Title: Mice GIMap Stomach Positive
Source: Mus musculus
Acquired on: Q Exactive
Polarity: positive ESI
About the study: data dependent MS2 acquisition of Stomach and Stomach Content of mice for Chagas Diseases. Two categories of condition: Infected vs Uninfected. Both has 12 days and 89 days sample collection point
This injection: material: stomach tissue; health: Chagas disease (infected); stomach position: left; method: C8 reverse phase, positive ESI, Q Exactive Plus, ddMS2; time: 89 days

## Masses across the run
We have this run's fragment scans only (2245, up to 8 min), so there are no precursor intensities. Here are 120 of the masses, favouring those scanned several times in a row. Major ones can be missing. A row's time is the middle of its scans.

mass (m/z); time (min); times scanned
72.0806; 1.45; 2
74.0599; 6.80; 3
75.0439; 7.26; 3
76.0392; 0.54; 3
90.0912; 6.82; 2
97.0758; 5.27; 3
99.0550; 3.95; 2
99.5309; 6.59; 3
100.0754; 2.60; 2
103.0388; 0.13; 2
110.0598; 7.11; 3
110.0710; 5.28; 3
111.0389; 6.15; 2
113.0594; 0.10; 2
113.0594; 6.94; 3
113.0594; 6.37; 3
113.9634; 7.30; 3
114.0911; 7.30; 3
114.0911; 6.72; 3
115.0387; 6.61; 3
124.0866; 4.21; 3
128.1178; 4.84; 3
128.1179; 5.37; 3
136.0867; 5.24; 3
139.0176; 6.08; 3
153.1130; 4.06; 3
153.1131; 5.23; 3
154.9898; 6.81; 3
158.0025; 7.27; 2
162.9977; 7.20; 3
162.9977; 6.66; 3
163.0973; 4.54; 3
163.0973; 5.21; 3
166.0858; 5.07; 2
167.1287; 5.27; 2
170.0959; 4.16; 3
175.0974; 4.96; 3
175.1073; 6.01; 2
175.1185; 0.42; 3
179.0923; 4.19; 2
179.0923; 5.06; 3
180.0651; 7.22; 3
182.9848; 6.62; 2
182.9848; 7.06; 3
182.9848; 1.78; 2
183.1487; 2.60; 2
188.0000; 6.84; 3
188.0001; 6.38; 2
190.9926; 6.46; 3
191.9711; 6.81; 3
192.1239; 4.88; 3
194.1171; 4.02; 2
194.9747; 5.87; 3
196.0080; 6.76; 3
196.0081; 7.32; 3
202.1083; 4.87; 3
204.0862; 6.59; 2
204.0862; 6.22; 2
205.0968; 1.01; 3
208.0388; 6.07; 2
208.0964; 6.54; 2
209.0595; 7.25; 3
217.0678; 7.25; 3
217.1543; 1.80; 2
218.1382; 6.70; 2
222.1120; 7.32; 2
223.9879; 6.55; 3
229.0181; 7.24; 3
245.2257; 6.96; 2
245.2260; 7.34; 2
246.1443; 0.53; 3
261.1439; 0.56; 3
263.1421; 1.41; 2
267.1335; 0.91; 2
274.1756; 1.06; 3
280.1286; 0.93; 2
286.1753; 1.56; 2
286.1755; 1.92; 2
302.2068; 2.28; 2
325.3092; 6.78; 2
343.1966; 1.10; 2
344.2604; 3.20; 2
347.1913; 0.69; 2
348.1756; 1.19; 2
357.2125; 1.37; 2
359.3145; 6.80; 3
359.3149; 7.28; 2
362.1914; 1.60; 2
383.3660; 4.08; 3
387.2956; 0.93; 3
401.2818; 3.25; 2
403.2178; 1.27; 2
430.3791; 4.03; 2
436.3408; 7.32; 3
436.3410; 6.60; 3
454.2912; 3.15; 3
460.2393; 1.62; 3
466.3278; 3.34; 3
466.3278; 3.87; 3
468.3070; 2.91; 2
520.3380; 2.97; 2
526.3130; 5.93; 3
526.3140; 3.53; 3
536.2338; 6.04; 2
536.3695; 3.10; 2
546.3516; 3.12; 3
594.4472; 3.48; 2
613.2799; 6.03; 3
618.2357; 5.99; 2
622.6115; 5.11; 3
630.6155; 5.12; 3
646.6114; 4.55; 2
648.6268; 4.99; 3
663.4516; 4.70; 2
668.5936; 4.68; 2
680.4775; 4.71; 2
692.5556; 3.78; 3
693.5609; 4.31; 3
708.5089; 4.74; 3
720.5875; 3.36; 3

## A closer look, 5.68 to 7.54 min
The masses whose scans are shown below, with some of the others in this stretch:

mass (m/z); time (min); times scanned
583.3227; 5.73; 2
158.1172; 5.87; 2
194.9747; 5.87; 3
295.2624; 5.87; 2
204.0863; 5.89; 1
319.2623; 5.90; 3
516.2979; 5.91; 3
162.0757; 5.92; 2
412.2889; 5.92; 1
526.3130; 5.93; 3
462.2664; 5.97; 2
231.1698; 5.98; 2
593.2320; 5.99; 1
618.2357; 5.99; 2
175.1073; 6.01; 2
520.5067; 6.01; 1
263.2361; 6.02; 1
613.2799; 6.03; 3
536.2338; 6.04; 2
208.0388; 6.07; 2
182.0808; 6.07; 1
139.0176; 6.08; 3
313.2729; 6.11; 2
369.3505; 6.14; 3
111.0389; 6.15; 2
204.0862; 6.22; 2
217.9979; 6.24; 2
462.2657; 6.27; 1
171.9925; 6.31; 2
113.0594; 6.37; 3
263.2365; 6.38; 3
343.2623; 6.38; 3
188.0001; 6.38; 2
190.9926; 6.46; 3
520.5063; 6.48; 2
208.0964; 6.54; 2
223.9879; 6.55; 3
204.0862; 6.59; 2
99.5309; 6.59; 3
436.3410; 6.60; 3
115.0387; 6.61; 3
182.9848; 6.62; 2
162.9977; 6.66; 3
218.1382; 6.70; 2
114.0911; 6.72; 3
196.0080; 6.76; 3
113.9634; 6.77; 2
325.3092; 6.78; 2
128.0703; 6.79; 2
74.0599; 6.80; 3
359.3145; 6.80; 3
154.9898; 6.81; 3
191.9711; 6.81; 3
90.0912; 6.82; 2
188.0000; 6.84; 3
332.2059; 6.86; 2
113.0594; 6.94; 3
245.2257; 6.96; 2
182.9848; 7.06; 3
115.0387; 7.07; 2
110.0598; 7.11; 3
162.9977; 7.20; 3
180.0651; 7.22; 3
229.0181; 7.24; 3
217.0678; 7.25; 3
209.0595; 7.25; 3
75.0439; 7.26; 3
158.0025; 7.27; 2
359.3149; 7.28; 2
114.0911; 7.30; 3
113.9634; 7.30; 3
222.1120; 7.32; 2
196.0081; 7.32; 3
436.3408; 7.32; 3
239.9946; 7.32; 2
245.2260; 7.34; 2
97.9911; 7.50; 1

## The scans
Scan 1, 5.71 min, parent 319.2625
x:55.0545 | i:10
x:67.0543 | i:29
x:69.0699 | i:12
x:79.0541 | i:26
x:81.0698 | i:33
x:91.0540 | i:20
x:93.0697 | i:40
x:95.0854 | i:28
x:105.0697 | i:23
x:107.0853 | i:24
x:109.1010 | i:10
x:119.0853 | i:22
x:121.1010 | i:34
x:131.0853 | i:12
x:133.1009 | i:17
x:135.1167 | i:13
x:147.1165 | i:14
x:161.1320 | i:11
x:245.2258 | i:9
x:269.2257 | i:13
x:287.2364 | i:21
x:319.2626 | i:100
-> A weak lead: FA 20:3;O methyl ester, C21H36O3, [M+H-H2O]+. Estimated probability 0.74.
Annotated peaks:
- 319.2626 = C21H35O2+ precursor
- 287.2364 = C20H31O+ (loss of CH4O)
- 269.2257 = C20H29+
- 245.2258 = C18H29+ (loss of C3H6O2)
- 161.1320 = C12H17+
- 147.1165 = C11H15+
- 135.1167 = C10H15+
- 133.1009 = C10H13+
- 131.0853 = C10H11+
- 121.1010 = C9H13+
- 119.0853 = C9H11+
- 109.1010 = C8H13+
- 107.0853 = C8H11+
- 105.0697 = C8H9+
- 95.0854 = C7H11+
- 93.0697 = C7H9+
- 91.0540 = C7H7+
- 81.0698 = C6H9+
- 79.0541 = C6H7+
- 69.0699 = C5H9+
- 67.0543 = C5H7+
- 55.0545 = C4H7+

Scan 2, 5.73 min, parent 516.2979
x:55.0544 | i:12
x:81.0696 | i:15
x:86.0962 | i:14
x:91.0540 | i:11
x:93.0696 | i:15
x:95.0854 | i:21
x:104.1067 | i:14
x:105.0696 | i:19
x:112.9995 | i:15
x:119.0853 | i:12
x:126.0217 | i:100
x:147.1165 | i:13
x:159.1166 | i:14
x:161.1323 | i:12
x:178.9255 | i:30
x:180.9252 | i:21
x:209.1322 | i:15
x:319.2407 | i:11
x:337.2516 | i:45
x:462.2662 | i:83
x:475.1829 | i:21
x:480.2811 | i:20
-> C26H45NO7S, [M+H]+: Taurocholic acid or an isomer (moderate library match). CC(CCC(=O)NCCS(=O)(=O)O)C1CCC2C3C(O)CC4CC(O)CCC4(C)C3CC(O)C12C. Compound class: Lipids and lipid-like molecules > Steroids and steroid derivatives.
Annotated peaks:
- 462.2662 = C26H40NO4S+ (loss of 3 H2O)
- 337.2516 = C24H33O+
- 319.2407 = C24H31+
- 209.1322 = C16H17+
- 161.1323 = C12H17+
- 159.1166 = C12H15+
- 147.1165 = C11H15+
- 126.0217 = C2H8NO3S+
- 119.0853 = C9H11+
- 105.0696 = C8H9+
- 95.0854 = C7H11+
- 93.0696 = C7H9+
- 91.0540 = C7H7+
- 81.0696 = C6H9+
- 55.0544 = C4H7+

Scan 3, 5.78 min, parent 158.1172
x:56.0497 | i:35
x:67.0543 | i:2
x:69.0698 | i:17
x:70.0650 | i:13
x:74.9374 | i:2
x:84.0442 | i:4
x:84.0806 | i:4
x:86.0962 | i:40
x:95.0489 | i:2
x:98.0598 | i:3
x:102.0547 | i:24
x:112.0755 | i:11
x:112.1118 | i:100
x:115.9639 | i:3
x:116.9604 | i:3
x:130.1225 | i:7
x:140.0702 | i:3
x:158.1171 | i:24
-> Likely formula C8H15NO2 ([M+H]+, ion C8H16NO2+). Estimated probability 0.87. Class: Carboxylic acids and derivatives.
Ranked candidates for C8H15NO2 [M+H]+:
- 2-(ethenylamino)-4-methylpentanoic acid, C=CNC(CC(C)C)C(=O)O, p=0.13
- 2-methyl-4-(2-methylpropyl)-1,3-oxazolidin-5-one, CC(C)CC1NC(C)OC1=O, p=0.04
- something else, p=0.83
Annotated peaks:
- 158.1171 = C8H16NO2+ precursor
- 130.1225 = C7H16NO+ (loss of CO)
- 112.1118 = C7H14N+ (loss of CH2O2)
- 112.0755 = C6H10NO+ (loss of C2H6O)
- 102.0547 = C4H8NO2+ (loss of C4H8)
- 86.0962 = C5H12N+ (loss of C3H4O2)
- 84.0806 = C5H10N+ (loss of C3H6O2)
- 84.0442 = C4H6NO+ (loss of C4H10O)
- 70.0650 = C4H8N+ (loss of C4H8O2)
- 69.0698 = C5H9+ (loss of C3H7NO2)
- 56.0497 = C3H6N+

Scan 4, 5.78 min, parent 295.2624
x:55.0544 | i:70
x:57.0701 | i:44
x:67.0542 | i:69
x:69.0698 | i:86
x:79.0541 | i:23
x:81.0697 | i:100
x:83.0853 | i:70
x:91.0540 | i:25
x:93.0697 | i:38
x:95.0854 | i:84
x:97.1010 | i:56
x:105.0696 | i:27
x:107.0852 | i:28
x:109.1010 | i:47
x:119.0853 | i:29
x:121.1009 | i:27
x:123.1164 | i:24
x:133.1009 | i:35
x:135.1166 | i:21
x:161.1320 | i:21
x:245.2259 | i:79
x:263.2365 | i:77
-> A weak lead: FA 18:1;O methyl ester, C19H36O3, [M+H-H2O]+. Estimated probability 0.66.
Annotated peaks:
- 263.2365 = C18H31O+ (loss of CH4O)
- 245.2259 = C18H29+
- 161.1320 = C12H17+
- 135.1166 = C10H15+
- 133.1009 = C10H13+
- 123.1164 = C9H15+
- 121.1009 = C9H13+
- 119.0853 = C9H11+
- 109.1010 = C8H13+
- 107.0852 = C8H11+
- 105.0696 = C8H9+
- 97.1010 = C7H13+
- 95.0854 = C7H11+
- 93.0697 = C7H9+
- 91.0540 = C7H7+
- 83.0853 = C6H11+
- 81.0697 = C6H9+
- 79.0541 = C6H7+
- 69.0698 = C5H9+
- 67.0542 = C5H7+
- 57.0701 = C4H9+
- 55.0544 = C4H7+

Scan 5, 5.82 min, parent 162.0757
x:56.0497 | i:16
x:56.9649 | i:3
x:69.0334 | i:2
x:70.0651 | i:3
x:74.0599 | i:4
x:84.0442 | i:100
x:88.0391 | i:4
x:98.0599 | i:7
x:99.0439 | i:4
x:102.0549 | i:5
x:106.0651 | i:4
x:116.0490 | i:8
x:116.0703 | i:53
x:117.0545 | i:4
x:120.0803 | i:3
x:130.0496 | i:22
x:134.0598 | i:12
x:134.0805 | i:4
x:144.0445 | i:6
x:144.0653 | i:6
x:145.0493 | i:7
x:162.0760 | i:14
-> Formula C6H11NO4, ion [M+H]+. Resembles Glutamic acid gamma methyl ester (COC(=O)CCC(N)C(=O)O) but not peak for peak; possibly an isomer.
Annotated peaks:
- 162.0760 = C6H12NO4+ precursor
- 145.0493 = C6H9O4+ (loss of NH3)
- 144.0653 = C6H10NO3+ (loss of H2O)
- 130.0496 = C5H8NO3+ (loss of CH4O)
- 117.0545 = C5H9O3+ (loss of CH3NO)
- 116.0703 = C5H10NO2+ (loss of CH2O2)
- 102.0549 = C4H8NO2+ (loss of C2H4O2)
- 99.0439 = C5H7O2+ (loss of CH5NO2)
- 98.0599 = C5H8NO+ (loss of CH2O2 + H2O)
- 84.0442 = C4H6NO+ (loss of C2H6O3)
- 56.0497 = C3H6N+

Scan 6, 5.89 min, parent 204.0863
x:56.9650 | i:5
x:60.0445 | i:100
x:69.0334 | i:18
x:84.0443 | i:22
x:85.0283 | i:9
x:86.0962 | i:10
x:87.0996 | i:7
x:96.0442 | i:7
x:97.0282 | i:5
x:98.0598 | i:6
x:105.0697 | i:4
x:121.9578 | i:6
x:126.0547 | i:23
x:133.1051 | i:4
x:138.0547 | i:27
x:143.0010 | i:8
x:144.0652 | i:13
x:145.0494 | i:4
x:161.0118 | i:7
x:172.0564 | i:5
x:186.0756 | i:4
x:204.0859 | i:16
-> Composition C8H14NO5+; not identified further. Estimated probability 1.00. Class: Organooxygen compounds.
Annotated peaks:
- 204.0859 = C8H14NO5+ precursor
- 186.0756 = C8H12NO4+ (loss of H2O)
- 144.0652 = C6H10NO3+ (loss of C2H4O2)
- 138.0547 = C7H8NO2+
- 126.0547 = C6H8NO2+ (loss of C2H6O3)
- 98.0598 = C5H8NO+
- 97.0282 = C5H5O2+
- 96.0442 = C5H6NO+
- 86.0962 = C5H12N+
- 85.0283 = C4H5O2+
- 84.0443 = C4H6NO+
- 69.0334 = C4H5O+
- 60.0445 = C2H6NO+

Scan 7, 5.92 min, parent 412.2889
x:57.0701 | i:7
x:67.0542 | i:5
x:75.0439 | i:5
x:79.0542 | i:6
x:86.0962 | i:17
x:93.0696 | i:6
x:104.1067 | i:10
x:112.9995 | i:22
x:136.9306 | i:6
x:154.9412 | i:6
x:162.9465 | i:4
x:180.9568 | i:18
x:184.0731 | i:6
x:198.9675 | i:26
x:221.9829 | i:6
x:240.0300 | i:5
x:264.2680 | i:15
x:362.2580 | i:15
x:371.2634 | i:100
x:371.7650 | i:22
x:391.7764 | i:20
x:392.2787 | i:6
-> By mass alone: 104.1067 C5H14NO+, 93.0696 C7H9+, 86.0962 C5H12N+, 79.0542 C6H7+, 57.0701 C4H9+. No formula scored well. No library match.

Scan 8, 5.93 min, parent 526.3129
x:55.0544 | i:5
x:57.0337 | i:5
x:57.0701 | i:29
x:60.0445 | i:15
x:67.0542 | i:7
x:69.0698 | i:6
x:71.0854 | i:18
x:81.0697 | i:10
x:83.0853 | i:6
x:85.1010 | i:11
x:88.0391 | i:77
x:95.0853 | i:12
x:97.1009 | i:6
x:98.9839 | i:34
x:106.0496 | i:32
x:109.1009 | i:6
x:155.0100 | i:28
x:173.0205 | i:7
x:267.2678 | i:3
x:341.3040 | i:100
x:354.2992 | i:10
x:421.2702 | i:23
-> [M+H]+ of LPS 18:0, C24H48NO9P. Estimated probability 0.95.
Annotated peaks:
- 421.2702 = C21H42O6P+
- 354.2992 = C21H40NO3+
- 341.3040 = C21H41O3+
- 173.0205 = C3H10O6P+
- 155.0100 = C3H8O5P+
- 109.1009 = C8H13+
- 106.0496 = C3H8NO3+
- 98.9839 = H4O4P+
- 97.1009 = C7H13+
- 95.0853 = C7H11+
- 88.0391 = C3H6NO2+
- 85.1010 = C6H13+
- 83.0853 = C6H11+
- 81.0697 = C6H9+
- 71.0854 = C5H11+
- 69.0698 = C5H9+
- 67.0542 = C5H7+
- 60.0445 = C2H6NO+
- 57.0701 = C4H9+
- 57.0337 = C3H5O+
- 55.0544 = C4H7+

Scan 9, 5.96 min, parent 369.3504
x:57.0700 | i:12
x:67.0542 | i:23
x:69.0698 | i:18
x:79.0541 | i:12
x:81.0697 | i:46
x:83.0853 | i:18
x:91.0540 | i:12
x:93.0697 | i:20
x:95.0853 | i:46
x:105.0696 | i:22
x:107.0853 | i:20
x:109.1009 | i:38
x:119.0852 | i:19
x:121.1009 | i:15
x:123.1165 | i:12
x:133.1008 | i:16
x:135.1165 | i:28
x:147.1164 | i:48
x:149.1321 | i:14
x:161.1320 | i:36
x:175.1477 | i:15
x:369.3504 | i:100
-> Composition C27H45+; not identified further. Estimated probability 1.00. Class: Steroids and steroid derivatives.
Annotated peaks:
- 369.3504 = C27H45+ precursor
- 175.1477 = C13H19+
- 161.1320 = C12H17+
- 149.1321 = C11H17+
- 147.1164 = C11H15+
- 135.1165 = C10H15+
- 133.1008 = C10H13+
- 123.1165 = C9H15+
- 121.1009 = C9H13+
- 119.0852 = C9H11+
- 109.1009 = C8H13+
- 107.0853 = C8H11+
- 105.0696 = C8H9+
- 95.0853 = C7H11+
- 93.0697 = C7H9+
- 91.0540 = C7H7+
- 83.0853 = C6H11+
- 81.0697 = C6H9+
- 79.0541 = C6H7+
- 69.0698 = C5H9+
- 67.0542 = C5H7+
- 57.0700 = C4H9+

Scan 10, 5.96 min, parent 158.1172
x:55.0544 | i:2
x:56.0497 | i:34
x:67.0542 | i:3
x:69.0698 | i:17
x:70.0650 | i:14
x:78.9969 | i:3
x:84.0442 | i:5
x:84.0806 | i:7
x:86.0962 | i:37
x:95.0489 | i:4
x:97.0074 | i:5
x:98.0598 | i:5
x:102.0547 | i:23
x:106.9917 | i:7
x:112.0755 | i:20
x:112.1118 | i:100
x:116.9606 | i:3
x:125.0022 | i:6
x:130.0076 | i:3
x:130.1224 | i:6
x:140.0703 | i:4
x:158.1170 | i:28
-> Likely formula C8H15NO2 ([M+H]+, ion C8H16NO2+). Estimated probability 0.86.
Ranked candidates for C8H15NO2 [M+H]+:
- 2-(ethenylamino)-4-methylpentanoic acid, C=CNC(CC(C)C)C(=O)O, p=0.13
- 2-methyl-4-(2-methylpropyl)-1,3-oxazolidin-5-one, CC(C)CC1NC(C)OC1=O, p=0.04
- something else, p=0.83
Annotated peaks:
- 158.1170 = C8H16NO2+ precursor
- 130.1224 = C7H16NO+ (loss of CO)
- 112.1118 = C7H14N+ (loss of CH2O2)
- 112.0755 = C6H10NO+ (loss of C2H6O)
- 102.0547 = C4H8NO2+ (loss of C4H8)
- 98.0598 = C5H8NO+ (loss of C3H8O)
- 86.0962 = C5H12N+ (loss of C3H4O2)
- 84.0806 = C5H10N+ (loss of C3H6O2)
- 84.0442 = C4H6NO+ (loss of C4H10O)
- 70.0650 = C4H8N+ (loss of C4H8O2)
- 69.0698 = C5H9+ (loss of C3H7NO2)
- 56.0497 = C3H6N+

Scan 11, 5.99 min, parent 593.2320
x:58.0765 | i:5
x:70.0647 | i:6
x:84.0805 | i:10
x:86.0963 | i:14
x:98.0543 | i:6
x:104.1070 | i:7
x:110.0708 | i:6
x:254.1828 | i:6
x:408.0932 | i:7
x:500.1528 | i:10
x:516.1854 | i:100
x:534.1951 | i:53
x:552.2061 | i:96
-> By mass alone: 110.0708 C5H8N3+, 104.1070 C5H14NO+, 86.0963 C5H12N+, 84.0805 C5H10N+, 70.0647 C4H8N+. Ranked ion formulas (unconfirmed): C28H37N2O12+, score 0.27. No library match.

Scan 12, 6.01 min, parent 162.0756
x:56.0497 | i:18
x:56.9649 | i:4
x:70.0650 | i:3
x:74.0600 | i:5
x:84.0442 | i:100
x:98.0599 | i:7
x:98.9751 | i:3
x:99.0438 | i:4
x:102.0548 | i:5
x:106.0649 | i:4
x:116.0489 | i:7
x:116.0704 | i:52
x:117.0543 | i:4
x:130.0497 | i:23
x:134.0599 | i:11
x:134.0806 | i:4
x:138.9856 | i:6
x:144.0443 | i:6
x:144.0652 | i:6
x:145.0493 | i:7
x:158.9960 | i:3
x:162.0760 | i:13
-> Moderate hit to Glutamic acid gamma methyl ester, COC(=O)CCC(N)C(=O)O; C6H11NO4 as [M+H]+. The formula is firmer than the structure.
Annotated peaks:
- 162.0760 = C6H12NO4+ precursor
- 145.0493 = C6H9O4+ (loss of NH3)
- 144.0652 = C6H10NO3+ (loss of H2O)
- 130.0497 = C5H8NO3+ (loss of CH4O)
- 117.0543 = C5H9O3+ (loss of CH3NO)
- 116.0704 = C5H10NO2+ (loss of CH2O2)
- 102.0548 = C4H8NO2+ (loss of C2H4O2)
- 99.0438 = C5H7O2+ (loss of CH5NO2)
- 98.0599 = C5H8NO+ (loss of CH2O2 + H2O)
- 84.0442 = C4H6NO+ (loss of C2H6O3)
- 56.0497 = C3H6N+

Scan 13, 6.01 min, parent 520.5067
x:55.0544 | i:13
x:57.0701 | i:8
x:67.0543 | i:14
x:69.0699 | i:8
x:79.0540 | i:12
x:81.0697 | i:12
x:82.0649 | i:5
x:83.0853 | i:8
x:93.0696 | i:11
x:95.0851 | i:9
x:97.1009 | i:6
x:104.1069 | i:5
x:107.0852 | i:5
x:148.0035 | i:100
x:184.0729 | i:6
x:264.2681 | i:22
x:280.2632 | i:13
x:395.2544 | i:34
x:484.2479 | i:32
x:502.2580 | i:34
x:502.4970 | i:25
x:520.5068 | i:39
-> Best ion formula, uncertain: C34H66NO2+. Much of the strong signal is not assigned to this ion.

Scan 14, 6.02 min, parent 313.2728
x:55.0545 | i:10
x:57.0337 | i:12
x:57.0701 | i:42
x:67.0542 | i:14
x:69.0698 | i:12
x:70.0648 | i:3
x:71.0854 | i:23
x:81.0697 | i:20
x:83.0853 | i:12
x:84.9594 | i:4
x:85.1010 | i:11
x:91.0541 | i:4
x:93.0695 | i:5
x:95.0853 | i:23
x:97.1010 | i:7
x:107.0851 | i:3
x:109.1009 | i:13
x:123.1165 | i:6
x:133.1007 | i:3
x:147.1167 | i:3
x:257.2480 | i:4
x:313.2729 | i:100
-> Composition C19H37O3+; not identified further. Estimated probability 1.00. Class: Glycerolipids.
Annotated peaks:
- 313.2729 = C19H37O3+ precursor
- 147.1167 = C11H15+
- 133.1007 = C10H13+
- 123.1165 = C9H15+
- 109.1009 = C8H13+
- 107.0851 = C8H11+
- 97.1010 = C7H13+
- 95.0853 = C7H11+
- 93.0695 = C7H9+
- 91.0541 = C7H7+
- 85.1010 = C6H13+
- 83.0853 = C6H11+
- 81.0697 = C6H9+
- 71.0854 = C5H11+
- 69.0698 = C5H9+
- 67.0542 = C5H7+
- 57.0701 = C4H9+
- 57.0337 = C3H5O+
- 55.0545 = C4H7+

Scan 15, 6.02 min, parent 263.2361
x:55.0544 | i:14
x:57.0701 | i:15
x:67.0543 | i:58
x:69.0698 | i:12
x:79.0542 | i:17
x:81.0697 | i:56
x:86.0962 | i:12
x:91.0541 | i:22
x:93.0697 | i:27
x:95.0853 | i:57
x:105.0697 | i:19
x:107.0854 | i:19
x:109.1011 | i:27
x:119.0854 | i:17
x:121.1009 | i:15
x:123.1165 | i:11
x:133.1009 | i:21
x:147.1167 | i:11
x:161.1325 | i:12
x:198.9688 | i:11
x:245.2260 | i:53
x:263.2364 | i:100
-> Level 4: C18H31O+.
Annotated peaks:
- 263.2364 = C18H31O+ precursor
- 245.2260 = C18H29+ (loss of H2O)
- 161.1325 = C12H17+
- 147.1167 = C11H15+
- 133.1009 = C10H13+
- 123.1165 = C9H15+
- 121.1009 = C9H13+
- 119.0854 = C9H11+
- 109.1011 = C8H13+
- 107.0854 = C8H11+
- 105.0697 = C8H9+
- 95.0853 = C7H11+
- 93.0697 = C7H9+
- 91.0541 = C7H7+
- 81.0697 = C6H9+
- 79.0542 = C6H7+
- 69.0698 = C5H9+
- 67.0543 = C5H7+
- 57.0701 = C4H9+
- 55.0544 = C4H7+

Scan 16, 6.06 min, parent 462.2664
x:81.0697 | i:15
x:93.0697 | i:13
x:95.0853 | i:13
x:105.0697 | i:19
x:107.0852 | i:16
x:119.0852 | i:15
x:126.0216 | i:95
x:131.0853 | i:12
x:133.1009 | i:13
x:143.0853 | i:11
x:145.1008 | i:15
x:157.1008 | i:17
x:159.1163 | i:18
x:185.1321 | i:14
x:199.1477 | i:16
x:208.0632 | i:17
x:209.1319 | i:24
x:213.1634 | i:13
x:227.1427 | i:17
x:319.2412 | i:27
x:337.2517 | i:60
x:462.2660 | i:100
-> Level 3: related to the [M+H-2H2O]+ ion of Taurocholic acid, CC(CCC(=O)NCCS(=O)(=O)O)C1CCC2C3C(O)CC4CC(O)CCC4(C)C3CC(O)C12C, with -H2O (-18.0106 Da). (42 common, 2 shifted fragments) That gives C26H40NO4S+. Treat the relationship as a lead only.
Annotated peaks:
- 462.2660 = C26H40NO4S+ precursor
- 337.2517 = C24H33O+
- 319.2412 = C24H31+
- 213.1634 = C16H21+
- 209.1319 = C16H17+
- 208.0632 = C7H14NO4S+
- 199.1477 = C15H19+
- 185.1321 = C14H17+
- 159.1163 = C12H15+
- 157.1008 = C12H13+
- 145.1008 = C11H13+
- 143.0853 = C11H11+
- 133.1009 = C10H13+
- 131.0853 = C10H11+
- 126.0216 = C2H8NO3S+
- 119.0852 = C9H11+
- 107.0852 = C8H11+
- 105.0697 = C8H9+
- 95.0853 = C7H11+
- 93.0697 = C7H9+
- 81.0697 = C6H9+

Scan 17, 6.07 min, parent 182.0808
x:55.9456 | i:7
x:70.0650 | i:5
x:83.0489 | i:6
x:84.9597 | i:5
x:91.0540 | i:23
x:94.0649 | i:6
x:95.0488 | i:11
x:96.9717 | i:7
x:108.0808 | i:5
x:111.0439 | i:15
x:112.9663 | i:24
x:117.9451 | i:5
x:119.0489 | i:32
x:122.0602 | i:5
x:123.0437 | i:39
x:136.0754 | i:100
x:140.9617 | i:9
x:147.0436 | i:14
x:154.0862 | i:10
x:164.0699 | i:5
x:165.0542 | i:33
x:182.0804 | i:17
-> Composition C9H12NO3+; not identified further. Estimated probability 1.00. Class: Carboxylic acids and derivatives.
Annotated peaks:
- 182.0804 = C9H12NO3+ precursor
- 165.0542 = C9H9O3+ (loss of NH3)
- 164.0699 = C9H10NO2+ (loss of H2O)
- 154.0862 = C8H12NO2+ (loss of CO)
- 147.0436 = C9H7O2+ (loss of H2O + NH3)
- 136.0754 = C8H10NO+ (loss of CH2O2)
- 123.0437 = C7H7O2+ (loss of C2H5NO)
- 122.0602 = C7H8NO+ (loss of C2H4O2)
- 119.0489 = C8H7O+ (loss of CH5NO2)
- 111.0439 = C6H7O2+ (loss of C3H5NO)
- 108.0808 = C7H10N+ (loss of C2H2O3)
- 95.0488 = C6H7O+ (loss of C3H5NO2)
- 94.0649 = C6H8N+ (loss of C3H4O3)
- 91.0540 = C7H7+ (loss of C2H5NO3)
- 83.0489 = C5H7O+ (loss of C4H5NO2)
- 70.0650 = C4H8N+

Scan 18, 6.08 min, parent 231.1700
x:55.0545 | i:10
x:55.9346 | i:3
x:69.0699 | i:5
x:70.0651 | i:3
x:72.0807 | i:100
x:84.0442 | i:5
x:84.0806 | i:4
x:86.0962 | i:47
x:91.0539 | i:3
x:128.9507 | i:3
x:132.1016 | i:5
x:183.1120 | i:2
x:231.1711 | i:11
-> Likely formula C11H22N2O3 ([M+H]+, ion C11H23N2O3+). Estimated probability 0.97.
Annotated peaks:
- 231.1711 = C11H23N2O3+ precursor
- 132.1016 = C6H14NO2+ (loss of C5H9NO)
- 86.0962 = C5H12N+
- 84.0442 = C4H6NO+
- 72.0807 = C4H10N+
- 69.0699 = C5H9+
- 55.0545 = C4H7+

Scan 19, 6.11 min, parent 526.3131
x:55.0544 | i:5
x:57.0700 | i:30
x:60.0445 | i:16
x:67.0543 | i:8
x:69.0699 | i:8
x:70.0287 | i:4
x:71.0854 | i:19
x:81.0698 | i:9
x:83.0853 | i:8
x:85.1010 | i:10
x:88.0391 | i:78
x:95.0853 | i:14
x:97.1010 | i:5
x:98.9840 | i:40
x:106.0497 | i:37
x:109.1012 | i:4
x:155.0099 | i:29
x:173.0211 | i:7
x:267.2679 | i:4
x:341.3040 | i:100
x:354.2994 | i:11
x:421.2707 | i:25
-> [M+H]+ of LPS 18:0, C24H48NO9P. Estimated probability 0.95.
Annotated peaks:
- 421.2707 = C21H42O6P+
- 354.2994 = C21H40NO3+
- 341.3040 = C21H41O3+
- 267.2679 = C18H35O+
- 173.0211 = C3H10O6P+
- 155.0099 = C3H8O5P+
- 109.1012 = C8H13+
- 106.0497 = C3H8NO3+
- 98.9840 = H4O4P+
- 97.1010 = C7H13+
- 95.0853 = C7H11+
- 88.0391 = C3H6NO2+
- 85.1010 = C6H13+
- 83.0853 = C6H11+
- 81.0698 = C6H9+
- 71.0854 = C5H11+
- 70.0287 = C3H4NO+
- 69.0699 = C5H9+
- 67.0543 = C5H7+
- 60.0445 = C2H6NO+
- 57.0700 = C4H9+
- 55.0544 = C4H7+

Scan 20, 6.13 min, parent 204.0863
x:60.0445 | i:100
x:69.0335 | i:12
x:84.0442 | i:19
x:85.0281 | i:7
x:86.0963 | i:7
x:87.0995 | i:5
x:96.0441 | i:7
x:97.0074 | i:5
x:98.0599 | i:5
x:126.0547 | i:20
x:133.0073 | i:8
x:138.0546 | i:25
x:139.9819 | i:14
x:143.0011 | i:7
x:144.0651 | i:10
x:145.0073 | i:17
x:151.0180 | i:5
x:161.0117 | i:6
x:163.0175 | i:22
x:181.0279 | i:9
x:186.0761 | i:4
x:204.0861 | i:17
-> Composition C8H14NO5+; not identified further. Estimated probability 0.94.
Ranked candidates:
- N-Acetyl-glucopyranosylamine, CC(=O)NC1OC(CO)C(O)C(O)C1O as [M+H-H2O]+, p=0.18
- N-acetylglucosamine, CC(=O)NC1C(O)OC(CO)C(O)C1O as [M+H-H2O]+, p=0.06
- CC(=O)NC1C(O)C2COC(O2)C1O as [M+H]+, p=0.06
- something else, p=0.70
Annotated peaks:
- 204.0861 = C8H14NO5+ precursor
- 186.0761 = C8H12NO4+ (loss of H2O)
- 144.0651 = C6H10NO3+ (loss of C2H4O2)
- 138.0546 = C7H8NO2+
- 126.0547 = C6H8NO2+ (loss of C2H6O3)
- 98.0599 = C5H8NO+
- 96.0441 = C5H6NO+
- 86.0963 = C5H12N+
- 85.0281 = C4H5O2+
- 84.0442 = C4H6NO+
- 69.0335 = C4H5O+
- 60.0445 = C2H6NO+

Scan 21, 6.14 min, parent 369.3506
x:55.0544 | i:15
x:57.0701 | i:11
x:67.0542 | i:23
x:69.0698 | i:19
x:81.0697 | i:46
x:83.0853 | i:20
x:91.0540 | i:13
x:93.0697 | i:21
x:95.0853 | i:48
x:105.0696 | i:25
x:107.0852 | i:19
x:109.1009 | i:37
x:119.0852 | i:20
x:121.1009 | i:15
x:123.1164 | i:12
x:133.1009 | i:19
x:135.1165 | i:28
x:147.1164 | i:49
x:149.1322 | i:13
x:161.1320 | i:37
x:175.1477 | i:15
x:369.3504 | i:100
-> Composition C27H45+; not identified further. Estimated probability 1.00.
Annotated peaks:
- 369.3504 = C27H45+ precursor
- 175.1477 = C13H19+
- 161.1320 = C12H17+
- 149.1322 = C11H17+
- 147.1164 = C11H15+
- 135.1165 = C10H15+
- 133.1009 = C10H13+
- 123.1164 = C9H15+
- 121.1009 = C9H13+
- 119.0852 = C9H11+
- 109.1009 = C8H13+
- 107.0852 = C8H11+
- 105.0696 = C8H9+
- 95.0853 = C7H11+
- 93.0697 = C7H9+
- 91.0540 = C7H7+
- 83.0853 = C6H11+
- 81.0697 = C6H9+
- 69.0698 = C5H9+
- 67.0542 = C5H7+
- 57.0701 = C4H9+
- 55.0544 = C4H7+

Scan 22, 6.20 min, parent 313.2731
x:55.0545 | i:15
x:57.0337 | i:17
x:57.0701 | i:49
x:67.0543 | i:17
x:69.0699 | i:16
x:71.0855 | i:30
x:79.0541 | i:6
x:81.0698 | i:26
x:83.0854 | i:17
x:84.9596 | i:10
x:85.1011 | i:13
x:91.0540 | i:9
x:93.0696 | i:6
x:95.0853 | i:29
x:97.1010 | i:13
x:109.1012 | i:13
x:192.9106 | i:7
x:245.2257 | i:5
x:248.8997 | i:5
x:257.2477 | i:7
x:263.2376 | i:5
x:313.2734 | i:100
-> Composition C19H37O3+; not identified further. Estimated probability 1.00. Class: Glycerolipids.
Annotated peaks:
- 313.2734 = C19H37O3+ precursor
- 257.2477 = C16H33O2+ (loss of C3H4O)
- 245.2257 = C18H29+
- 109.1012 = C8H13+
- 97.1010 = C7H13+
- 95.0853 = C7H11+
- 93.0696 = C7H9+
- 91.0540 = C7H7+
- 85.1011 = C6H13+
- 83.0854 = C6H11+
- 81.0698 = C6H9+
- 79.0541 = C6H7+
- 71.0855 = C5H11+
- 69.0699 = C5H9+
- 67.0543 = C5H7+
- 57.0701 = C4H9+
- 57.0337 = C3H5O+
- 55.0545 = C4H7+

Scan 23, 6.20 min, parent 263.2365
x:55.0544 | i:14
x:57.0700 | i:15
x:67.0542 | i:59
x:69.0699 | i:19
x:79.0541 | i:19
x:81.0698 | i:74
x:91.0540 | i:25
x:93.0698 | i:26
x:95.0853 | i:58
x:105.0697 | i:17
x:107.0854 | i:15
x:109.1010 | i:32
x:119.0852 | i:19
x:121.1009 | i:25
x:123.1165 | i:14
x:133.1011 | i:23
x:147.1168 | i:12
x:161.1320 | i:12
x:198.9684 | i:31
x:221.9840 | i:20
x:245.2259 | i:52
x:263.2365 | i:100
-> Level 4: C18H31O+.
Annotated peaks:
- 263.2365 = C18H31O+ precursor
- 245.2259 = C18H29+ (loss of H2O)
- 161.1320 = C12H17+
- 147.1168 = C11H15+
- 133.1011 = C10H13+
- 123.1165 = C9H15+
- 121.1009 = C9H13+
- 119.0852 = C9H11+
- 109.1010 = C8H13+
- 107.0854 = C8H11+
- 105.0697 = C8H9+
- 95.0853 = C7H11+
- 93.0698 = C7H9+
- 91.0540 = C7H7+
- 81.0698 = C6H9+
- 79.0541 = C6H7+
- 69.0699 = C5H9+
- 67.0542 = C5H7+
- 57.0700 = C4H9+
- 55.0544 = C4H7+

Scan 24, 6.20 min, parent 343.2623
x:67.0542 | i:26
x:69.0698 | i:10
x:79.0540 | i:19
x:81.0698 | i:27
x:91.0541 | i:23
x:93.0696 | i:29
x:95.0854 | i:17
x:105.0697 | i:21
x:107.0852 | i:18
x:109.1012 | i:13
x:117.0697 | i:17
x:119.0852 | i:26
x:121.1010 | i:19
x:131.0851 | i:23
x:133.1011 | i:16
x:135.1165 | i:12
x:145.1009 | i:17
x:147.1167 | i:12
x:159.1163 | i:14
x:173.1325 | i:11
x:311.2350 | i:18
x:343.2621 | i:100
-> Level 4: C23H35O2+.
Annotated peaks:
- 343.2621 = C23H35O2+ precursor
- 173.1325 = C13H17+
- 159.1163 = C12H15+
- 147.1167 = C11H15+
- 145.1009 = C11H13+
- 135.1165 = C10H15+
- 133.1011 = C10H13+
- 131.0851 = C10H11+
- 121.1010 = C9H13+
- 119.0852 = C9H11+
- 117.0697 = C9H9+
- 109.1012 = C8H13+
- 107.0852 = C8H11+
- 105.0697 = C8H9+
- 95.0854 = C7H11+
- 93.0696 = C7H9+
- 91.0541 = C7H7+
- 81.0698 = C6H9+
- 79.0540 = C6H7+
- 69.0698 = C5H9+
- 67.0542 = C5H7+

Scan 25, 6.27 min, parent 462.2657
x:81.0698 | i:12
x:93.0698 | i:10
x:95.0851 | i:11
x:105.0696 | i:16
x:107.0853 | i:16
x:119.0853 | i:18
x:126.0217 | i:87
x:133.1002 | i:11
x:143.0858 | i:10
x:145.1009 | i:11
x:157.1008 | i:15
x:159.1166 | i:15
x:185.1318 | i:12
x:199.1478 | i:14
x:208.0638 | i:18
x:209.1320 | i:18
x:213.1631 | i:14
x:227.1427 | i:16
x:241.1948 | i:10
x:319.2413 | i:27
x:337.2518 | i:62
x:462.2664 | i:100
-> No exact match. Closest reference: (((7a,12b)-7,12-dihydroxy-24-oxocholan-24-yl)amino)ethanesulfonic acid, CC(CCC(=O)NCCS(=O)(=O)O)C1CCC2C3C(O)CC4CCCCC4(C)C3CC(O)C12C ([M+H-2H2O]+ 464.2829), shifted by -2.0157 (-H2). 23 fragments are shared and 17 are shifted. Ion formula C26H40NO4S+. The formula is firmer than the structure.
Annotated peaks:
- 462.2664 = C26H40NO4S+ precursor
- 337.2518 = C24H33O+
- 319.2413 = C24H31+
- 227.1427 = C16H19O+
- 213.1631 = C16H21+
- 209.1320 = C16H17+
- 208.0638 = C7H14NO4S+
- 199.1478 = C15H19+
- 185.1318 = C14H17+
- 159.1166 = C12H15+
- 157.1008 = C12H13+
- 145.1009 = C11H13+
- 143.0858 = C11H11+
- 133.1002 = C10H13+
- 126.0217 = C2H8NO3S+
- 119.0853 = C9H11+
- 107.0853 = C8H11+
- 105.0696 = C8H9+
- 95.0851 = C7H11+
- 93.0698 = C7H9+
- 81.0698 = C6H9+

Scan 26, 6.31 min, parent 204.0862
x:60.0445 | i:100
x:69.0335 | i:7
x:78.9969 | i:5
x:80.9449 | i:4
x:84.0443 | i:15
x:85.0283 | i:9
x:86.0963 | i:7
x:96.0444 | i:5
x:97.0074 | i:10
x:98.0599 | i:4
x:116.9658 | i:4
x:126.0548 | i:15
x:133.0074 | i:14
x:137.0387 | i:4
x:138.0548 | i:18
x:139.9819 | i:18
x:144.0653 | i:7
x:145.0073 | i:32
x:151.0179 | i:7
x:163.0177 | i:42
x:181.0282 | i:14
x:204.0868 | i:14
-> Composition C8H14NO5+; not identified further. Estimated probability 0.94.
Ranked candidates:
- N-Acetyl-glucopyranosylamine, CC(=O)NC1OC(CO)C(O)C(O)C1O as [M+H-H2O]+, p=0.18
- N-acetylglucosamine, CC(=O)NC1C(O)OC(CO)C(O)C1O as [M+H-H2O]+, p=0.06
- CC(=O)NC1C(O)C2COC(O2)C1O as [M+H]+, p=0.06
- something else, p=0.70
Annotated peaks:
- 204.0868 = C8H14NO5+ precursor
- 144.0653 = C6H10NO3+ (loss of C2H4O2)
- 138.0548 = C7H8NO2+
- 126.0548 = C6H8NO2+ (loss of C2H6O3)
- 96.0444 = C5H6NO+
- 86.0963 = C5H12N+
- 85.0283 = C4H5O2+
- 84.0443 = C4H6NO+
- 69.0335 = C4H5O+
- 60.0445 = C2H6NO+

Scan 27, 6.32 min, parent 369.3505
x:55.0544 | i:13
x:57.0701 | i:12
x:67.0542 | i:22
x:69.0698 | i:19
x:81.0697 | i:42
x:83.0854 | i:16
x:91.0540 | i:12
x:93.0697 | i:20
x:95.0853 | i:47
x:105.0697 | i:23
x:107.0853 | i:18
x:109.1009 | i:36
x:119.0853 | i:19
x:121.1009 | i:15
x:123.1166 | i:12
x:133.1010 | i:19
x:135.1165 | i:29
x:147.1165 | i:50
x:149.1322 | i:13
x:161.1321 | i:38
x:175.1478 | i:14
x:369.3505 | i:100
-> Composition C27H45+; not identified further. Estimated probability 1.00. Class: Steroids and steroid derivatives.
Annotated peaks:
- 369.3505 = C27H45+ precursor
- 175.1478 = C13H19+
- 161.1321 = C12H17+
- 149.1322 = C11H17+
- 147.1165 = C11H15+
- 135.1165 = C10H15+
- 133.1010 = C10H13+
- 123.1166 = C9H15+
- 121.1009 = C9H13+
- 119.0853 = C9H11+
- 109.1009 = C8H13+
- 107.0853 = C8H11+
- 105.0697 = C8H9+
- 95.0853 = C7H11+
- 93.0697 = C7H9+
- 91.0540 = C7H7+
- 83.0854 = C6H11+
- 81.0697 = C6H9+
- 69.0698 = C5H9+
- 67.0542 = C5H7+
- 57.0701 = C4H9+
- 55.0544 = C4H7+

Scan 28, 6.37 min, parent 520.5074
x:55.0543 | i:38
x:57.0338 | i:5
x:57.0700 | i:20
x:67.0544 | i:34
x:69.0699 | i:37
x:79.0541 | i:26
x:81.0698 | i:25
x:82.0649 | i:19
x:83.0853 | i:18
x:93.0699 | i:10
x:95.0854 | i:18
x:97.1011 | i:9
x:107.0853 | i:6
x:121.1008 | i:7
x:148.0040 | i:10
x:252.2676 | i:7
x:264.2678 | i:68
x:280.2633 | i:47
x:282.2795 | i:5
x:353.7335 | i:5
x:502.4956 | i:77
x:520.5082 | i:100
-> Fragments are those of a ceramide. Mass fits Cer 18:1;O2/16:0, C34H67NO3, as [M+H-H2O]+.
Annotated peaks:
- 520.5082 = C34H66NO2+ precursor
- 502.4956 = C34H64NO+ (loss of H2O)
- 282.2795 = C18H36NO+
- 280.2633 = C18H34NO+
- 264.2678 = C18H34N+
- 252.2676 = C17H34N+
- 121.1008 = C9H13+
- 107.0853 = C8H11+
- 97.1011 = C7H13+
- 95.0854 = C7H11+
- 93.0699 = C7H9+
- 83.0853 = C6H11+
- 82.0649 = C5H8N+
- 81.0698 = C6H9+
- 79.0541 = C6H7+
- 69.0699 = C5H9+
- 67.0544 = C5H7+
- 57.0700 = C4H9+
- 57.0338 = C3H5O+
- 55.0543 = C4H7+

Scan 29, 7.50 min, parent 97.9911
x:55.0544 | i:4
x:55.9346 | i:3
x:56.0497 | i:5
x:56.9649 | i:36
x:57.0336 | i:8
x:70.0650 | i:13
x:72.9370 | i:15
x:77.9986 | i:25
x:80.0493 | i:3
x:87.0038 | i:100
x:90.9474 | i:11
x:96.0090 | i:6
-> Reads as magnesium adduct ion (MgC2H4NS+). Estimated probability 0.91.

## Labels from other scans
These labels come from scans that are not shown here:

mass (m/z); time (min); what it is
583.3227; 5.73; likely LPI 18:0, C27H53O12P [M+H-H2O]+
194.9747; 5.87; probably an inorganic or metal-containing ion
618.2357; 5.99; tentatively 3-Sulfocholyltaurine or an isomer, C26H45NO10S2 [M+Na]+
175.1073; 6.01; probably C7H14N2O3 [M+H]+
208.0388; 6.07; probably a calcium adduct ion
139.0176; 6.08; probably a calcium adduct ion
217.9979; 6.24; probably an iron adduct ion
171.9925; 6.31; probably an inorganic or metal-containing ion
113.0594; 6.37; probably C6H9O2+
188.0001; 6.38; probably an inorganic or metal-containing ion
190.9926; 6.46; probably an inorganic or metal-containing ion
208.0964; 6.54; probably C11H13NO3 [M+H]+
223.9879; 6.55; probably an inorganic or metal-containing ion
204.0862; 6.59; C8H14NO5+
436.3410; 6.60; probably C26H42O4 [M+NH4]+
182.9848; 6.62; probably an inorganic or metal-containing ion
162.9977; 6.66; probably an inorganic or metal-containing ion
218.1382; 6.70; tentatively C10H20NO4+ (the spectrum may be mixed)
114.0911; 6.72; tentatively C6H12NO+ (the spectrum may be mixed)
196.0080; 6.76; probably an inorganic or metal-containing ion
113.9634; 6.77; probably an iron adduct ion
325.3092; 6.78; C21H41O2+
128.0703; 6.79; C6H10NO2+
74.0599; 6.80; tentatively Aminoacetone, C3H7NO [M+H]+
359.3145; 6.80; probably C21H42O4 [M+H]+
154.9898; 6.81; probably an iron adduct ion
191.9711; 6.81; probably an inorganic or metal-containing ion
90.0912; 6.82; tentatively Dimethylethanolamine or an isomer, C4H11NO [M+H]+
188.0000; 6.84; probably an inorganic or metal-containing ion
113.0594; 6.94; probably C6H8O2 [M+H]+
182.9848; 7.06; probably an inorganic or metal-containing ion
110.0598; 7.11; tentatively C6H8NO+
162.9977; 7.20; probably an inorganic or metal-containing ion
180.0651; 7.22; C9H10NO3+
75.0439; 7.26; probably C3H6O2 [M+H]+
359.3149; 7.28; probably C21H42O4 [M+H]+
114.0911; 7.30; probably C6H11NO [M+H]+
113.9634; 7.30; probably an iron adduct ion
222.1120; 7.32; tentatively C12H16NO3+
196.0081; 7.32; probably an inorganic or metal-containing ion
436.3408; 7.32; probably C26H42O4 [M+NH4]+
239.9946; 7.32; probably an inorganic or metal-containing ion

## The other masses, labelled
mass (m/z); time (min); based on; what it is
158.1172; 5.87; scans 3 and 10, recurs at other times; probably C8H15NO2 [M+H]+ (perhaps background, or a peak's tail)
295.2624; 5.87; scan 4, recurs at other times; tentatively FA 18:1;O methyl ester, C19H36O3 [M+H-H2O]+ (perhaps background, or a peak's tail)
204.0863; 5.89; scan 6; C8H14NO5+
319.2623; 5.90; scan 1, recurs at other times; tentatively FA 20:3;O methyl ester, C21H36O3 [M+H-H2O]+ (perhaps background, or a peak's tail)
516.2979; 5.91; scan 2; tentatively Taurocholic acid or an isomer, C26H45NO7S [M+H]+
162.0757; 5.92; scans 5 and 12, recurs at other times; tentatively Glutamic acid gamma methyl ester or an isomer, C6H11NO4 [M+H]+ (perhaps background, or a peak's tail)
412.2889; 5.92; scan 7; no label
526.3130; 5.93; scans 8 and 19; LPS 18:0, C24H48NO9P [M+H]+
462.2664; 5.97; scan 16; C26H40NO4S+
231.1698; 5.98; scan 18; probably C11H22N2O3 [M+H]+
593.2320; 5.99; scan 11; no label
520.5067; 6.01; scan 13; tentatively C34H66NO2+ (the spectrum may be mixed)
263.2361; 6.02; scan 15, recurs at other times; C18H31O+ (perhaps background, or a peak's tail)
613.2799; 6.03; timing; probably [M+NH4]+ of the molecule that gives 618.2357 (tentatively 3-Sulfocholyltaurine or an isomer)
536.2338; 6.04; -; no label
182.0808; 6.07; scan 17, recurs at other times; C9H12NO3+ (perhaps background, or a peak's tail)
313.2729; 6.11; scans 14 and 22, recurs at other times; C19H37O3+ (perhaps background, or a peak's tail)
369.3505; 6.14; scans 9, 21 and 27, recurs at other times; C27H45+ (perhaps background, or a peak's tail)
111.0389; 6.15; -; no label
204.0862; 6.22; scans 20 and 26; C8H14NO5+
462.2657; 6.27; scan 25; C26H40NO4S+
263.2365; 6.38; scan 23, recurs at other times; C18H31O+ (perhaps background, or a peak's tail)
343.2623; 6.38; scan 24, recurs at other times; C23H35O2+ (perhaps background, or a peak's tail)
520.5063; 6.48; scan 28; Cer 18:1;O2/16:0, C34H67NO3 [M+H-H2O]+
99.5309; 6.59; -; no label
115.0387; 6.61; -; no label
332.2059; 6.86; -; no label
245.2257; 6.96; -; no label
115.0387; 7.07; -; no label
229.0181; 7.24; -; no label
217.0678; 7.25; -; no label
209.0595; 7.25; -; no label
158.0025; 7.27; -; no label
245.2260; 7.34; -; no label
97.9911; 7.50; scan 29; probably a magnesium adduct ion

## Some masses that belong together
- At 5.99 min, 2 masses probably come from one molecule, tentatively 3-Sulfocholyltaurine or an isomer (C26H45NO10S2): 618.2357 [M+Na]+ and 613.2799 [M+NH4]+.